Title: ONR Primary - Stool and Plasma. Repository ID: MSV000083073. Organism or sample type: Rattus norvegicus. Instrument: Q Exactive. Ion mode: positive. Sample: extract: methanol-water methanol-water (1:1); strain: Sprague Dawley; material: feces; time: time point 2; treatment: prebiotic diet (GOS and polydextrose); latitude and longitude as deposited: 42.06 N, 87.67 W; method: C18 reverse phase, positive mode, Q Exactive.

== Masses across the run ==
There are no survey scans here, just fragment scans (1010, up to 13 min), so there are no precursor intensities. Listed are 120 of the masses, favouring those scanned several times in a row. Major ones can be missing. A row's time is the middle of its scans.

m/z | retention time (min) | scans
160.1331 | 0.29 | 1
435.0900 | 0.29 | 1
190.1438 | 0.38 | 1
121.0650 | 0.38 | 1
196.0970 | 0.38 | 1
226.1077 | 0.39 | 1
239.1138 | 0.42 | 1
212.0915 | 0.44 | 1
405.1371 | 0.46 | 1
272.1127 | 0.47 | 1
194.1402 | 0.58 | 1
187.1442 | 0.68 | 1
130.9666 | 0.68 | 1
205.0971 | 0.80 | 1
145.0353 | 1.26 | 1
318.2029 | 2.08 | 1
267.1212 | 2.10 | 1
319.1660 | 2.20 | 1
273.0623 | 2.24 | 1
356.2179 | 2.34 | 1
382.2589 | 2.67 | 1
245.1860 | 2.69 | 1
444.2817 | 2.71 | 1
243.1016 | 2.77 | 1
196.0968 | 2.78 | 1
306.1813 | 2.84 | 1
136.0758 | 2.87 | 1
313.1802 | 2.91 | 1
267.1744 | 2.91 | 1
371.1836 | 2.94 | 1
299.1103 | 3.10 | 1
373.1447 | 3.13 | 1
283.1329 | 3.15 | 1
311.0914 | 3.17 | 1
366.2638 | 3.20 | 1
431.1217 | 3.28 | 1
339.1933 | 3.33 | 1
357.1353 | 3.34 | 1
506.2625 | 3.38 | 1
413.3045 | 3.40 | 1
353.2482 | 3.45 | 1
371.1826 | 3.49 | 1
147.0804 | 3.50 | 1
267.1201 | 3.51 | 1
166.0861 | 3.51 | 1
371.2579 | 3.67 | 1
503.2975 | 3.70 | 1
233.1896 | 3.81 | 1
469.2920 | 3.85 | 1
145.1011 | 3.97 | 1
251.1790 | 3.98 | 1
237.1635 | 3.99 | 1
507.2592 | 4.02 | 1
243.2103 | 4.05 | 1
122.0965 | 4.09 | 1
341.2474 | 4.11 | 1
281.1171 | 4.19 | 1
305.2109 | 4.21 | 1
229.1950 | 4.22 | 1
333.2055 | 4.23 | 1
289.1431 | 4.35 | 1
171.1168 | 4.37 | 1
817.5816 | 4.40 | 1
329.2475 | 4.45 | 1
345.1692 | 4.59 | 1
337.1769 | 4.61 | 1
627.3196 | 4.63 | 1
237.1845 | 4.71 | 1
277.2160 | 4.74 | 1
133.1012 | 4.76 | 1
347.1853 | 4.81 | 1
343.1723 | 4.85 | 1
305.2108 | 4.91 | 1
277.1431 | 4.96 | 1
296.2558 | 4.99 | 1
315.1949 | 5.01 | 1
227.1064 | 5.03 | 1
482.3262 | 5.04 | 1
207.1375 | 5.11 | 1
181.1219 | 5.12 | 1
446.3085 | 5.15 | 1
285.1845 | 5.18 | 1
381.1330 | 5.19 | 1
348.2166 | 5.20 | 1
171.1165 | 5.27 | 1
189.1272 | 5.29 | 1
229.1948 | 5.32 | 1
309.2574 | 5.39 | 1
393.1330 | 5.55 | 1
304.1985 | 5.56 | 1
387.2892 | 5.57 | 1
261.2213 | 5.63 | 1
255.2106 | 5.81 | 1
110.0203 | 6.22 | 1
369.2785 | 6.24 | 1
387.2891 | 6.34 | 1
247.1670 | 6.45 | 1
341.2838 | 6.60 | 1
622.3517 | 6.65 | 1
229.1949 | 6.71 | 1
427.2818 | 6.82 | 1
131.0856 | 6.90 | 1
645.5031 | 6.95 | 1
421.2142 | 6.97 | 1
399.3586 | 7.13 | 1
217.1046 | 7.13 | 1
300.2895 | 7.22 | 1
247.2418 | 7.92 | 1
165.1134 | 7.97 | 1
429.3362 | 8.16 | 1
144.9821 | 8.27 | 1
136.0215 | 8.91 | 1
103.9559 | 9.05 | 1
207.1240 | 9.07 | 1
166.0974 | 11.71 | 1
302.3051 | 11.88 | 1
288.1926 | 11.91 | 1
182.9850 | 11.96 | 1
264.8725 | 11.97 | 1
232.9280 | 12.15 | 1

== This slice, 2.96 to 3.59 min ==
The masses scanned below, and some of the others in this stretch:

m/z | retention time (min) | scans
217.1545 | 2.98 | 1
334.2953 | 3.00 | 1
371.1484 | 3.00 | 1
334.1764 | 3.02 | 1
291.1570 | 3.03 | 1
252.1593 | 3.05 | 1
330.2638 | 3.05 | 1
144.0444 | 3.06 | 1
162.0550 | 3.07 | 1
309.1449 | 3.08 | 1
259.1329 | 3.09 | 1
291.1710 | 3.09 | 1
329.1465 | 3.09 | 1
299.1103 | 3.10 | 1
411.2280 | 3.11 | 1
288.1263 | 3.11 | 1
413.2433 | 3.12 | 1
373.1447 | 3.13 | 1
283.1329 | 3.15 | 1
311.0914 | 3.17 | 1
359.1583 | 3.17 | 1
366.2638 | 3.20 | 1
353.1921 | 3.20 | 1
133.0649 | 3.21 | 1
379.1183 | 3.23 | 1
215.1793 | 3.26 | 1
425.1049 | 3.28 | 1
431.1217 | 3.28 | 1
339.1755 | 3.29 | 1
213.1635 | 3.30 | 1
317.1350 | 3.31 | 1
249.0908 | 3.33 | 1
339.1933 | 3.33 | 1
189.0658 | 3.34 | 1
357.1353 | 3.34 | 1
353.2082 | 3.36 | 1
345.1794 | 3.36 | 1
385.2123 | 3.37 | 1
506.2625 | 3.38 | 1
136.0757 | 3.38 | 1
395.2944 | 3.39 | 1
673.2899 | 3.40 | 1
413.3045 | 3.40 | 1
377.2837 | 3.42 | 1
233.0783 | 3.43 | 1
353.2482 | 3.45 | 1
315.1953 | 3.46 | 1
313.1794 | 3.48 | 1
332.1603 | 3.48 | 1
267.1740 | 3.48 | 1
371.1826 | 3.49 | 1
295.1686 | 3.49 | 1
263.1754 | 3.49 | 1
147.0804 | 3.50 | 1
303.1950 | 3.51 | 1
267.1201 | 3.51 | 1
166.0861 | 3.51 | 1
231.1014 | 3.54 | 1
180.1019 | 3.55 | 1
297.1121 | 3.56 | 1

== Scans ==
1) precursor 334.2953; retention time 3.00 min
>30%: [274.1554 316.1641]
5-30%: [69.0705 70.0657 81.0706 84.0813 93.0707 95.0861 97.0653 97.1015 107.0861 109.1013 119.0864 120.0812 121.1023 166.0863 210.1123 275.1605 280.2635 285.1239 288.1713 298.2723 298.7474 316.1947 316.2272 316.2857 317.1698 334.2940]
Neutral losses: H2O to 316.2857, 3 H2O to 280.2635. By mass alone: 120.0812 C8H10N+, 109.1013 C8H13+, 107.0861 C8H11+, 97.1015 C7H13+, 97.0653 C6H9O+, 95.0861 C7H11+, 84.0813 C5H10N+, 70.0657 C4H8N+, 69.0705 C5H9+.

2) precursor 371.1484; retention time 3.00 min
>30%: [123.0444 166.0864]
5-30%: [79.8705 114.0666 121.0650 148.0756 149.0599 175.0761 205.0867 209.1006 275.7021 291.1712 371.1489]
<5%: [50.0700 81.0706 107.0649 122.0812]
Ion formula probably C21H23O6+. This ion alone may not settle the call.

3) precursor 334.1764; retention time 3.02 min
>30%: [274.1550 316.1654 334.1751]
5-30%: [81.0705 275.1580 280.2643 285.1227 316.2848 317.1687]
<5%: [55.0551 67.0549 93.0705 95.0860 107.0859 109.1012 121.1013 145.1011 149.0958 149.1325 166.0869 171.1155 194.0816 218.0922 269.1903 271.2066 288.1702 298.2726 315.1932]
Ion formula probably C17H24N3O4+.
Peaks:
  334.1751 C17H24N3O4+ precursor
  316.1654 C17H22N3O3+ loss of H2O
  274.1550 C15H20N3O2+ loss of C2H4O2
  145.1011 C11H13+ loss of C6H11N3O4
  121.1013 C9H13+
  109.1012 C8H13+
  107.0859 C8H11+
  95.0860 C7H11+
  81.0705 C6H9+
  67.0549 C5H7+

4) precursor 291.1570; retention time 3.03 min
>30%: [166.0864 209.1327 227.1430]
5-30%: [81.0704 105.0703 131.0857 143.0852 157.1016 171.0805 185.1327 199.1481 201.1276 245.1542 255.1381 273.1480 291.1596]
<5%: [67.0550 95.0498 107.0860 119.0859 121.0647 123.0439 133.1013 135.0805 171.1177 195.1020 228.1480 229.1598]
Ion formula probably C17H23O4+.

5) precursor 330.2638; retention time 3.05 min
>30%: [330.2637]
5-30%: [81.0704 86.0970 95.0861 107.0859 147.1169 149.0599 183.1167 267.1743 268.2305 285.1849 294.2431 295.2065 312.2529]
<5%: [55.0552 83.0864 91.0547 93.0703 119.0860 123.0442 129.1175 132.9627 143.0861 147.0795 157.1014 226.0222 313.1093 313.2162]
Composition C18H36NO4+; not identified further.
Peaks:
  330.2637 C18H36NO4+ precursor
  294.2431 C18H32NO2+ loss of 2 H2O
  157.1014 C12H13+
  149.0599 C9H9O2+
  147.1169 C11H15+
  143.0861 C11H11+
  123.0442 C7H7O2+
  119.0860 C9H11+
  107.0859 C8H11+
  95.0861 C7H11+
  93.0703 C7H9+
  91.0547 C7H7+
  86.0970 C5H12N+
  83.0864 C6H11+
  81.0704 C6H9+
  55.0552 C4H7+
Candidates for C18H35NO4 [M+H]+, with the chance of each:
  CC1NC(CCCCCCCCCC(O)CC(=O)O)CCC1O: 10%
  something else: 90%

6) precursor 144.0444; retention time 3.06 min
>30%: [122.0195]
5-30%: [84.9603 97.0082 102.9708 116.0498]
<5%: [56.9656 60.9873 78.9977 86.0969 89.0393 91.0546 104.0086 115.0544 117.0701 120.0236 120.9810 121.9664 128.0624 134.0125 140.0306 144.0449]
Ion formula probably C9H6NO+. A better scan would help confirm this. Some main peaks are unassigned, so the spectrum may be mixed.

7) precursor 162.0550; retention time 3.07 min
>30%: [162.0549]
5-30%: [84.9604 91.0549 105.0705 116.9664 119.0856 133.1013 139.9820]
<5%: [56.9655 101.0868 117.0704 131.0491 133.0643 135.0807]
Ion formula probably C9H8NO2+. A better scan would help confirm this.

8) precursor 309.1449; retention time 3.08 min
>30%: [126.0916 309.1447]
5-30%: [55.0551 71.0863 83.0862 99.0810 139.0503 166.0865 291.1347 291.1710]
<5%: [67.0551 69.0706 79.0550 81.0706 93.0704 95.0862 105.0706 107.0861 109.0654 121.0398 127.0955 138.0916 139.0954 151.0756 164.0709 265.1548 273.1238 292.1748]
Likely formula C15H20N2O5 ([M+H]+, ion C15H21N2O5+). A better scan would help confirm this.
Peaks:
  309.1447 C15H21N2O5+ precursor
  291.1347 C15H19N2O4+ loss of H2O
  166.0865 C9H12NO2+ loss of C6H9NO3
  151.0756 C9H11O2+ loss of C6H10N2O3
  139.0503 C6H7N2O2+ loss of C9H14O3
  138.0916 C8H12NO+ loss of C7H9NO4
  126.0916 C7H12NO+ loss of C8H9NO4
  121.0398 C6H5N2O+ loss of C9H16O4
  99.0810 C6H11O+
  83.0862 C6H11+
  81.0706 C6H9+
  71.0863 C5H11+
  67.0551 C5H7+
  55.0551 C4H7+

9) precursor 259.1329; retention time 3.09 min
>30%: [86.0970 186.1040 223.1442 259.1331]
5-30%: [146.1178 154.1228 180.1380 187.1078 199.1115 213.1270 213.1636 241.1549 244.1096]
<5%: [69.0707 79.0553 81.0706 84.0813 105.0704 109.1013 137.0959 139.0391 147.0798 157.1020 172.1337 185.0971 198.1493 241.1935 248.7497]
Neutral losses: C2H4O2 to 199.1115. By mass alone: 154.1228 C9H16NO+, 86.0970 C5H12N+.

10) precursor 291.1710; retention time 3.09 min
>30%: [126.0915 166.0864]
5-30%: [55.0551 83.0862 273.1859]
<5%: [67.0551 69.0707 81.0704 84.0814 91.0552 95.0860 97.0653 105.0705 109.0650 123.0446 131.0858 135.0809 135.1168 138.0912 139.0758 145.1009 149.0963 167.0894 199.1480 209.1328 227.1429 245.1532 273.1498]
Formula candidates: C16H23N2O3+, score 0.10. By mass alone: 126.0915 C7H12NO+, 83.0862 C6H11+.

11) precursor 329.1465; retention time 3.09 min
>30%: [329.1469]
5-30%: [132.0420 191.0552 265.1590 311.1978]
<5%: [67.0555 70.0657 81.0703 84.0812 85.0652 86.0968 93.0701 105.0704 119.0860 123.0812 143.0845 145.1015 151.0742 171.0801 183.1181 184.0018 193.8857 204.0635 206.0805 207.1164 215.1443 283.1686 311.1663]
By mass alone: 145.1015 C11H13+, 123.0812 C8H11O+, 119.0860 C9H11+, 105.0704 C8H9+, 93.0701 C7H9+, 86.0968 C5H12N+, 85.0652 C5H9O+, 84.0812 C5H10N+, 81.0703 C6H9+, 70.0657 C4H8N+.

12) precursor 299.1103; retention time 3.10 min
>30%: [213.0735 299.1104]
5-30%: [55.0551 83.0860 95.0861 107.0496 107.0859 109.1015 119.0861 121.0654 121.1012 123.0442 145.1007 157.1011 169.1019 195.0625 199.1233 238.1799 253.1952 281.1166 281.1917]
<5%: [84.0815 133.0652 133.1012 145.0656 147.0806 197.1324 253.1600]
By mass alone: 169.1019 C13H13+, 157.1011 C12H13+, 133.1012 C10H13+, 123.0442 C7H7O2+, 121.1012 C9H13+, 121.0654 C8H9O+, 119.0861 C9H11+, 109.1015 C8H13+, 107.0859 C8H11+, 107.0496 C7H7O+, 95.0861 C7H11+, 83.0860 C6H11+.

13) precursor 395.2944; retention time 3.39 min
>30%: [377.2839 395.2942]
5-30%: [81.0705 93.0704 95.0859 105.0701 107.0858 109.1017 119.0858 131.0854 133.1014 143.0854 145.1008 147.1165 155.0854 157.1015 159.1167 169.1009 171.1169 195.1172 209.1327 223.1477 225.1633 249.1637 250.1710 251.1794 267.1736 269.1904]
Composition C27H39O2+; not identified further. Likely class: Steroids and steroid derivatives.
Peaks:
  395.2942 C27H39O2+ precursor
  377.2839 C27H37O+ loss of H2O
  269.1904 C19H25O+ loss of C8H14O
  251.1794 C19H23+ loss of C8H16O2
  249.1637 C19H21+ loss of C8H18O2
  223.1477 C17H19+ loss of C10H20O2
  209.1327 C16H17+ loss of C11H22O2
  195.1172 C15H15+
  171.1169 C13H15+
  169.1009 C13H13+
  159.1167 C12H15+
  157.1015 C12H13+
  155.0854 C12H11+
  147.1165 C11H15+
  145.1008 C11H13+
  143.0854 C11H11+
  133.1014 C10H13+
  131.0854 C10H11+
  119.0858 C9H11+
  109.1017 C8H13+
  107.0858 C8H11+
  105.0701 C8H9+
  95.0859 C7H11+
  93.0704 C7H9+
  81.0705 C6H9+

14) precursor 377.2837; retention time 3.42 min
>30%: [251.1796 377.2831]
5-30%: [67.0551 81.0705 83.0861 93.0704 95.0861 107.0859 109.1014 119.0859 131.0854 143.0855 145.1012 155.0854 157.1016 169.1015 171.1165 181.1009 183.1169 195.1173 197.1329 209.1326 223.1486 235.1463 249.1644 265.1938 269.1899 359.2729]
Composition C27H37O+; not identified further.
Peaks:
  377.2831 C27H37O+ precursor
  359.2729 C27H35+ loss of H2O
  269.1899 C19H25O+ loss of C8H12
  251.1796 C19H23+ loss of C8H14O
  249.1644 C19H21+ loss of C8H16O
  223.1486 C17H19+ loss of C10H18O
  209.1326 C16H17+ loss of C11H20O
  197.1329 C15H17+ loss of C12H20O
  195.1173 C15H15+ loss of C12H22O
  183.1169 C14H15+ loss of C13H22O
  181.1009 C14H13+ loss of C13H24O
  171.1165 C13H15+
  169.1015 C13H13+
  157.1016 C12H13+
  155.0854 C12H11+
  145.1012 C11H13+
  143.0855 C11H11+
  131.0854 C10H11+
  119.0859 C9H11+
  109.1014 C8H13+
  107.0859 C8H11+
  95.0861 C7H11+
  93.0704 C7H9+
  83.0861 C6H11+
  81.0705 C6H9+
  67.0551 C5H7+

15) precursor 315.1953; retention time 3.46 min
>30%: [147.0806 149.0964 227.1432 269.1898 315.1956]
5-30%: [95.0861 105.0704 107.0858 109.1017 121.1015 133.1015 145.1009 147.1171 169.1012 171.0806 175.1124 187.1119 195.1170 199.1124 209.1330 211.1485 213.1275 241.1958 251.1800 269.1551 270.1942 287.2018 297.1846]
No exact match. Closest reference: 7-hydroxy-1,4a-dimethyl-9-oxo-7-propan-2-yl-2,3,4,4b,5,6,10,10a-octahydrophenanthrene-1-carboxylic acid, CC(C)C1(O)C=C2C(=O)CC3C(C)(C(=O)O)CCCC3(C)C2CC1 ([M+H-H2O]+ 317.2111), shifted by -2.0157 (-H2). Ion formula C20H27O3+. The link is tentative.
Peaks:
  315.1956 C20H27O3+ precursor
  297.1846 C20H25O2+ loss of H2O
  269.1898 C19H25O+ loss of CH2O2
  269.1551 C18H21O2+ loss of C2H6O
  251.1800 C19H23+ loss of CH2O2 + H2O
  241.1958 C18H25+ loss of C2H2O3
  227.1432 C16H19O+ loss of C4H8O2
  213.1275 C15H17O+ loss of C5H10O2
  211.1485 C16H19+ loss of C4H8O3
  209.1330 C16H17+ loss of C4H10O3
  199.1124 C14H15O+ loss of C6H12O2
  195.1170 C15H15+ loss of C5H12O3
  187.1119 C13H15O+ loss of C7H12O2
  175.1124 C12H15O+ loss of C8H12O2
  149.0964 C10H13O+ loss of C10H14O2
  147.1171 C11H15+ loss of C9H12O3
  147.0806 C10H11O+ loss of C10H16O2
  145.1009 C11H13+ loss of C9H14O3
  133.1015 C10H13+ loss of C10H14O3
  121.1015 C9H13+ loss of C11H14O3
  109.1017 C8H13+
  107.0858 C8H11+
  105.0704 C8H9+
  95.0861 C7H11+

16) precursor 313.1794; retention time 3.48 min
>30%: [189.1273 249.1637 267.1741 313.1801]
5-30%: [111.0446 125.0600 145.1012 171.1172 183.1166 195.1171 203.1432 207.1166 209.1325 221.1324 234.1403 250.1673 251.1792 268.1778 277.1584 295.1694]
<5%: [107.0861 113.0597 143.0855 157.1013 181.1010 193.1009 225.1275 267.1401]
Composition C20H25O3+; not identified further.
Peaks:
  313.1801 C20H25O3+ precursor
  295.1694 C20H23O2+ loss of H2O
  277.1584 C20H21O+ loss of 2 H2O
  267.1741 C19H23O+ loss of CH2O2
  251.1792 C19H23+ loss of CH2O3
  249.1637 C19H21+ loss of CH2O2 + H2O
  225.1275 C16H17O+ loss of C4H8O2
  221.1324 C17H17+ loss of C3H8O3
  209.1325 C16H17+ loss of C4H8O3
  207.1166 C16H15+ loss of C4H10O3
  203.1432 C14H19O+ loss of C6H6O2
  195.1171 C15H15+ loss of C5H10O3
  193.1009 C15H13+ loss of C5H12O3
  189.1273 C13H17O+ loss of C7H8O2
  183.1166 C14H15+ loss of C6H10O3
  181.1010 C14H13+ loss of C6H12O3
  171.1172 C13H15+ loss of C7H10O3
  157.1013 C12H13+ loss of C8H12O3
  145.1012 C11H13+ loss of C9H12O3
  143.0855 C11H11+ loss of C9H14O3
  125.0600 C7H9O2+ loss of C13H16O
  113.0597 C6H9O2+
  111.0446 C6H7O2+
  107.0861 C8H11+

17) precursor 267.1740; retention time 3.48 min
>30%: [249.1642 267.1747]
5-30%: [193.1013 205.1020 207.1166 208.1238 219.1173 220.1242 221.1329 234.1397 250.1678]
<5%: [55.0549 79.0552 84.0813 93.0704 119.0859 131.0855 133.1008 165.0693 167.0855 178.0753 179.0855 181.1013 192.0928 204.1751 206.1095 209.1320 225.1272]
Composition C19H23O+; not identified further.
Peaks:
  267.1747 C19H23O+ precursor
  249.1642 C19H21+ loss of H2O
  225.1272 C16H17O+ loss of C3H6
  221.1329 C17H17+ loss of C2H6O
  220.1242 C17H16+•
  219.1173 C17H15+
  209.1320 C16H17+ loss of C3H6O
  207.1166 C16H15+ loss of C3H8O
  205.1020 C16H13+
  193.1013 C15H13+ loss of C4H10O
  181.1013 C14H13+ loss of C5H10O
  179.0855 C14H11+ loss of C5H12O
  167.0855 C13H11+ loss of C6H12O
  165.0693 C13H9+ loss of C6H14O
  133.1008 C10H13+ loss of C9H10O
  119.0859 C9H11+ loss of C10H12O

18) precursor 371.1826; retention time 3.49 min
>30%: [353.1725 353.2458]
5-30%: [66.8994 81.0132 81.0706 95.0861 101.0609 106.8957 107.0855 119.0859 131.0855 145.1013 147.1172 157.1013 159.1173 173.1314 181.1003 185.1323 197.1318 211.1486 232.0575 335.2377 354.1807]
Likely formula C20H28O5 ([M+Na]+, ion C20H28NaO5+).
Peaks:
  353.1725 C20H26NaO4+ loss of H2O
  211.1486 C16H19+ loss of C4H9NaO5
  185.1323 C14H17+ loss of C6H11NaO5
  159.1173 C12H15+
  157.1013 C12H13+
  147.1172 C11H15+
  145.1013 C11H13+
  131.0855 C10H11+
  119.0859 C9H11+
  107.0855 C8H11+
  101.0609 C5H9O2+
  95.0861 C7H11+
  81.0706 C6H9+

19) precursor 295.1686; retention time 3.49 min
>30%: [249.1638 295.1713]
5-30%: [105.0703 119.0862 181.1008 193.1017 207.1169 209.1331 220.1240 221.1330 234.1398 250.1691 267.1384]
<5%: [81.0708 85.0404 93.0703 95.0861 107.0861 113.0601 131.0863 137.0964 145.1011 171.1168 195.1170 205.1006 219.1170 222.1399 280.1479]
Composition C20H23O2+; not identified further.
Peaks:
  295.1713 C20H23O2+ precursor
  267.1384 C18H19O2+ loss of C2H4
  249.1638 C19H21+ loss of CH2O2
  221.1330 C17H17+ loss of C3H6O2
  219.1170 C17H15+ loss of C3H8O2
  209.1331 C16H17+ loss of C4H6O2
  207.1169 C16H15+ loss of C4H8O2
  205.1006 C16H13+ loss of C4H10O2
  193.1017 C15H13+ loss of C5H10O2
  181.1008 C14H13+ loss of C6H10O2
  171.1168 C13H15+ loss of C7H8O2
  145.1011 C11H13+ loss of C9H10O2
  119.0862 C9H11+ loss of C11H12O2
  113.0601 C6H9O2+ loss of C14H14
  105.0703 C8H9+ loss of C12H14O2
  93.0703 C7H9+
  81.0708 C6H9+

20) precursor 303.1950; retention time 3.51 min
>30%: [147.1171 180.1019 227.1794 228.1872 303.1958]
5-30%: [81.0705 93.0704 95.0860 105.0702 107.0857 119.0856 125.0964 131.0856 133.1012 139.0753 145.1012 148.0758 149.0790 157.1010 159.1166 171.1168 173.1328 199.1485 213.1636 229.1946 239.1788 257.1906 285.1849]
Composition C19H27O3+; not identified further.
Peaks:
  303.1958 C19H27O3+ precursor
  285.1849 C19H25O2+ loss of H2O
  257.1906 C18H25O+ loss of CH2O2
  229.1946 C17H25+ loss of C2H2O3
  228.1872 C17H24+•
  227.1794 C17H23+ loss of C2H4O3
  213.1636 C16H21+ loss of C3H6O3
  199.1485 C15H19+ loss of C4H8O3
  173.1328 C13H17+ loss of C6H10O3
  171.1168 C13H15+ loss of C6H12O3
  159.1166 C12H15+ loss of C7H12O3
  157.1010 C12H13+ loss of C7H14O3
  147.1171 C11H15+ loss of C8H12O3
  145.1012 C11H13+ loss of C8H14O3
  139.0753 C8H11O2+ loss of C11H16O
  133.1012 C10H13+ loss of C9H14O3
  131.0856 C10H11+ loss of C9H16O3
  125.0964 C8H13O+ loss of C11H14O2
  119.0856 C9H11+ loss of C10H16O3
  107.0857 C8H11+ loss of C11H16O3
  105.0702 C8H9+ loss of C11H18O3
  95.0860 C7H11+
  93.0704 C7H9+
  81.0705 C6H9+

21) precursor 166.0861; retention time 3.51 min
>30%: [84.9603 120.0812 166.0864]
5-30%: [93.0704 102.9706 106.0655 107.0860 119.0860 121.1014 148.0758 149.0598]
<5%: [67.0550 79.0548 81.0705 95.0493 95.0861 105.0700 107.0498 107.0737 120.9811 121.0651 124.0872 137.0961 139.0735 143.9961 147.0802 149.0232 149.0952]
Composition C9H12NO2+; not identified further.
Peaks:
  166.0864 C9H12NO2+ precursor
  149.0598 C9H9O2+ loss of NH3
  148.0758 C9H10NO+ loss of H2O
  121.0651 C8H9O+ loss of CH3NO
  120.0812 C8H10N+ loss of CH2O2
  107.0860 C8H11+ loss of CHNO2
  107.0737 C7H9N+•
  107.0498 C7H7O+ loss of C2H5NO
  106.0655 C7H8N+ loss of C2H4O2
  105.0700 C8H9+ loss of CH3NO2
  95.0861 C7H11+ loss of C2HNO2
  95.0493 C6H7O+ loss of C3H5NO
  93.0704 C7H9+ loss of C2H3NO2
  81.0705 C6H9+ loss of C3H3NO2
  79.0548 C6H7+ loss of C3H5NO2
  67.0550 C5H7+ loss of C4H5NO2

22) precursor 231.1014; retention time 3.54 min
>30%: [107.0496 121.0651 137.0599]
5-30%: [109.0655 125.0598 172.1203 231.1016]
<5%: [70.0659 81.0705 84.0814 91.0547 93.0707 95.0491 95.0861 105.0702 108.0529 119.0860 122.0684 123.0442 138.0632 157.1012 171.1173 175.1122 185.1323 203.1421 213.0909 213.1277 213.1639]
C14H14O3, seen as [M+H]+. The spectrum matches Dihydroresveratrol, Oc1ccc(CCc2cc(O)cc(O)c2)cc1 (MSI level 2).
Peaks:
  231.1016 C14H15O3+ precursor
  137.0599 C8H9O2+ (piece *CCc1cc(O)cc(O)c1)
  125.0598 C7H9O2+ (piece *Cc1cc(O)cc(O)c1)
  123.0442 C7H7O2+ (piece *Cc1cc(O)cc(O)c1)
  121.0651 C8H9O+ (piece *CCc1ccc(O)cc1)
  109.0655 C7H9O+ (piece *Cc1ccc(O)cc1)
  107.0496 C7H7O+ hydroxybenzyl
  93.0707 C7H9+ loss of C7H6O3
  91.0547 C7H7+ benzyl/tropylium
  81.0705 C6H9+ loss of C8H6O3

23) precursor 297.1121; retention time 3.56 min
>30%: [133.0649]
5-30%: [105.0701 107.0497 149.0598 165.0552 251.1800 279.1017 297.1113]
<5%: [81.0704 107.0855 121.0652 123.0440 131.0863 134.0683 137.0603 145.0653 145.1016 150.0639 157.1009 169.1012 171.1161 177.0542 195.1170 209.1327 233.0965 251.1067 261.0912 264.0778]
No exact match. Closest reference: Enterolactone, O=C1OCC(Cc2cccc(O)c2)C1Cc1cccc(O)c1 ([M+H-H2O]+ 281.1172), shifted by +15.9949 (+O). That gives C18H17O4+. Reads as an extra oxygen (hydroxylated or oxidized form). The link is tentative.
Peaks:
  297.1113 C18H17O4+ precursor
  279.1017 C18H15O3+ loss of H2O
  261.0912 C18H13O2+ loss of 2 H2O
  251.1067 C17H15O2+ loss of CH2O2
  233.0965 C17H13O+ loss of CH2O2 + H2O
  165.0552 C9H9O3+ loss of C9H8O
  149.0598 C9H9O2+ loss of C9H8O2
  145.0653 C10H9O+ loss of C8H8O3
  137.0603 C8H9O2+ loss of C10H8O2
  133.0649 C9H9O+ loss of C9H8O3
  123.0440 C7H7O2+ loss of C11H10O2
  121.0652 C8H9O+ loss of C10H8O3
  107.0497 C7H7O+ loss of C11H10O3
  105.0701 C8H9+ loss of C10H8O4

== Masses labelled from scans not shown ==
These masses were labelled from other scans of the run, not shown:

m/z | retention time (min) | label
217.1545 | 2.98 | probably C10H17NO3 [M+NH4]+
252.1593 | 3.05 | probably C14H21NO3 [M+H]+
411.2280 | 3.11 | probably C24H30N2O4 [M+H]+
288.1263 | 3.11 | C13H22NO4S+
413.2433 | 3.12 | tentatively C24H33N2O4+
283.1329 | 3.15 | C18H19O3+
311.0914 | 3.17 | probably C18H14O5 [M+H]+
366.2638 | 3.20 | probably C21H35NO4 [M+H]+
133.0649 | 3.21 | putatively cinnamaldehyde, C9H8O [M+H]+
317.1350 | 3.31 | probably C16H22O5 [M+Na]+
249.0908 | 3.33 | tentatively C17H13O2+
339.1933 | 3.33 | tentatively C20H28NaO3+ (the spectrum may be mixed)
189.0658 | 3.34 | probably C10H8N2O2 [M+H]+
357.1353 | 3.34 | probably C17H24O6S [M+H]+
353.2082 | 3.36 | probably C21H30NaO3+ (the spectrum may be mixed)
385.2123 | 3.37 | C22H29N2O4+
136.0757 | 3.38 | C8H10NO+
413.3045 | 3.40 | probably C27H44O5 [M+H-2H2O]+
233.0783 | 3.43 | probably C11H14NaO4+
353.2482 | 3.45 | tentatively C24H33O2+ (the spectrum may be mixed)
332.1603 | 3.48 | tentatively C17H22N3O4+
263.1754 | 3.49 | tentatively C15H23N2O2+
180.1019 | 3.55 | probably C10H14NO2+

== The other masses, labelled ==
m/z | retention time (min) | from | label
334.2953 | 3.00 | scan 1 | unassigned
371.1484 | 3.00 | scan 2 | tentatively C21H23O6+
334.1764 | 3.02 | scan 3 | tentatively C17H24N3O4+
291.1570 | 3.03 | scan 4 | tentatively C17H23O4+
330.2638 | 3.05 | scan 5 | C18H36NO4+
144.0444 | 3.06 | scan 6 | tentatively C9H6NO+ (the spectrum may be mixed)
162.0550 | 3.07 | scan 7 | tentatively C9H8NO2+
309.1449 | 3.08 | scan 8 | probably C15H20N2O5 [M+H]+
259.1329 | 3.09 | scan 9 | unassigned
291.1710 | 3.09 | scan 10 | unassigned
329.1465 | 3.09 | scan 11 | unassigned
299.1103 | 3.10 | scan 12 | unassigned
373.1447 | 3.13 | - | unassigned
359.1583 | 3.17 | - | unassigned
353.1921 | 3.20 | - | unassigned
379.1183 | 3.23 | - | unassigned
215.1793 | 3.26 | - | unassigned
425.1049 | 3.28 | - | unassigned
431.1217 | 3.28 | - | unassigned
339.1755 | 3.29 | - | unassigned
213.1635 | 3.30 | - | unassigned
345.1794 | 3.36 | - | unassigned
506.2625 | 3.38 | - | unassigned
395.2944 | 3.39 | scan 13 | C27H39O2+
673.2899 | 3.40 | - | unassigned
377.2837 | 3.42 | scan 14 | C27H37O+
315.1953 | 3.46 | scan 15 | C20H27O3+
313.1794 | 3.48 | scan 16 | C20H25O3+
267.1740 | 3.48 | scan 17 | C19H23O+
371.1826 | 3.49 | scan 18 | probably C20H28O5 [M+Na]+
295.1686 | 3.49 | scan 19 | C20H23O2+
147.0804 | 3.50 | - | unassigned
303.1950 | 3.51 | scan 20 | C19H27O3+
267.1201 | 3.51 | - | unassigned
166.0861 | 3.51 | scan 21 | C9H12NO2+
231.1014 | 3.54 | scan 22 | putatively Dihydroresveratrol, C14H14O3 [M+H]+
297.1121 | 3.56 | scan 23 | C18H17O4+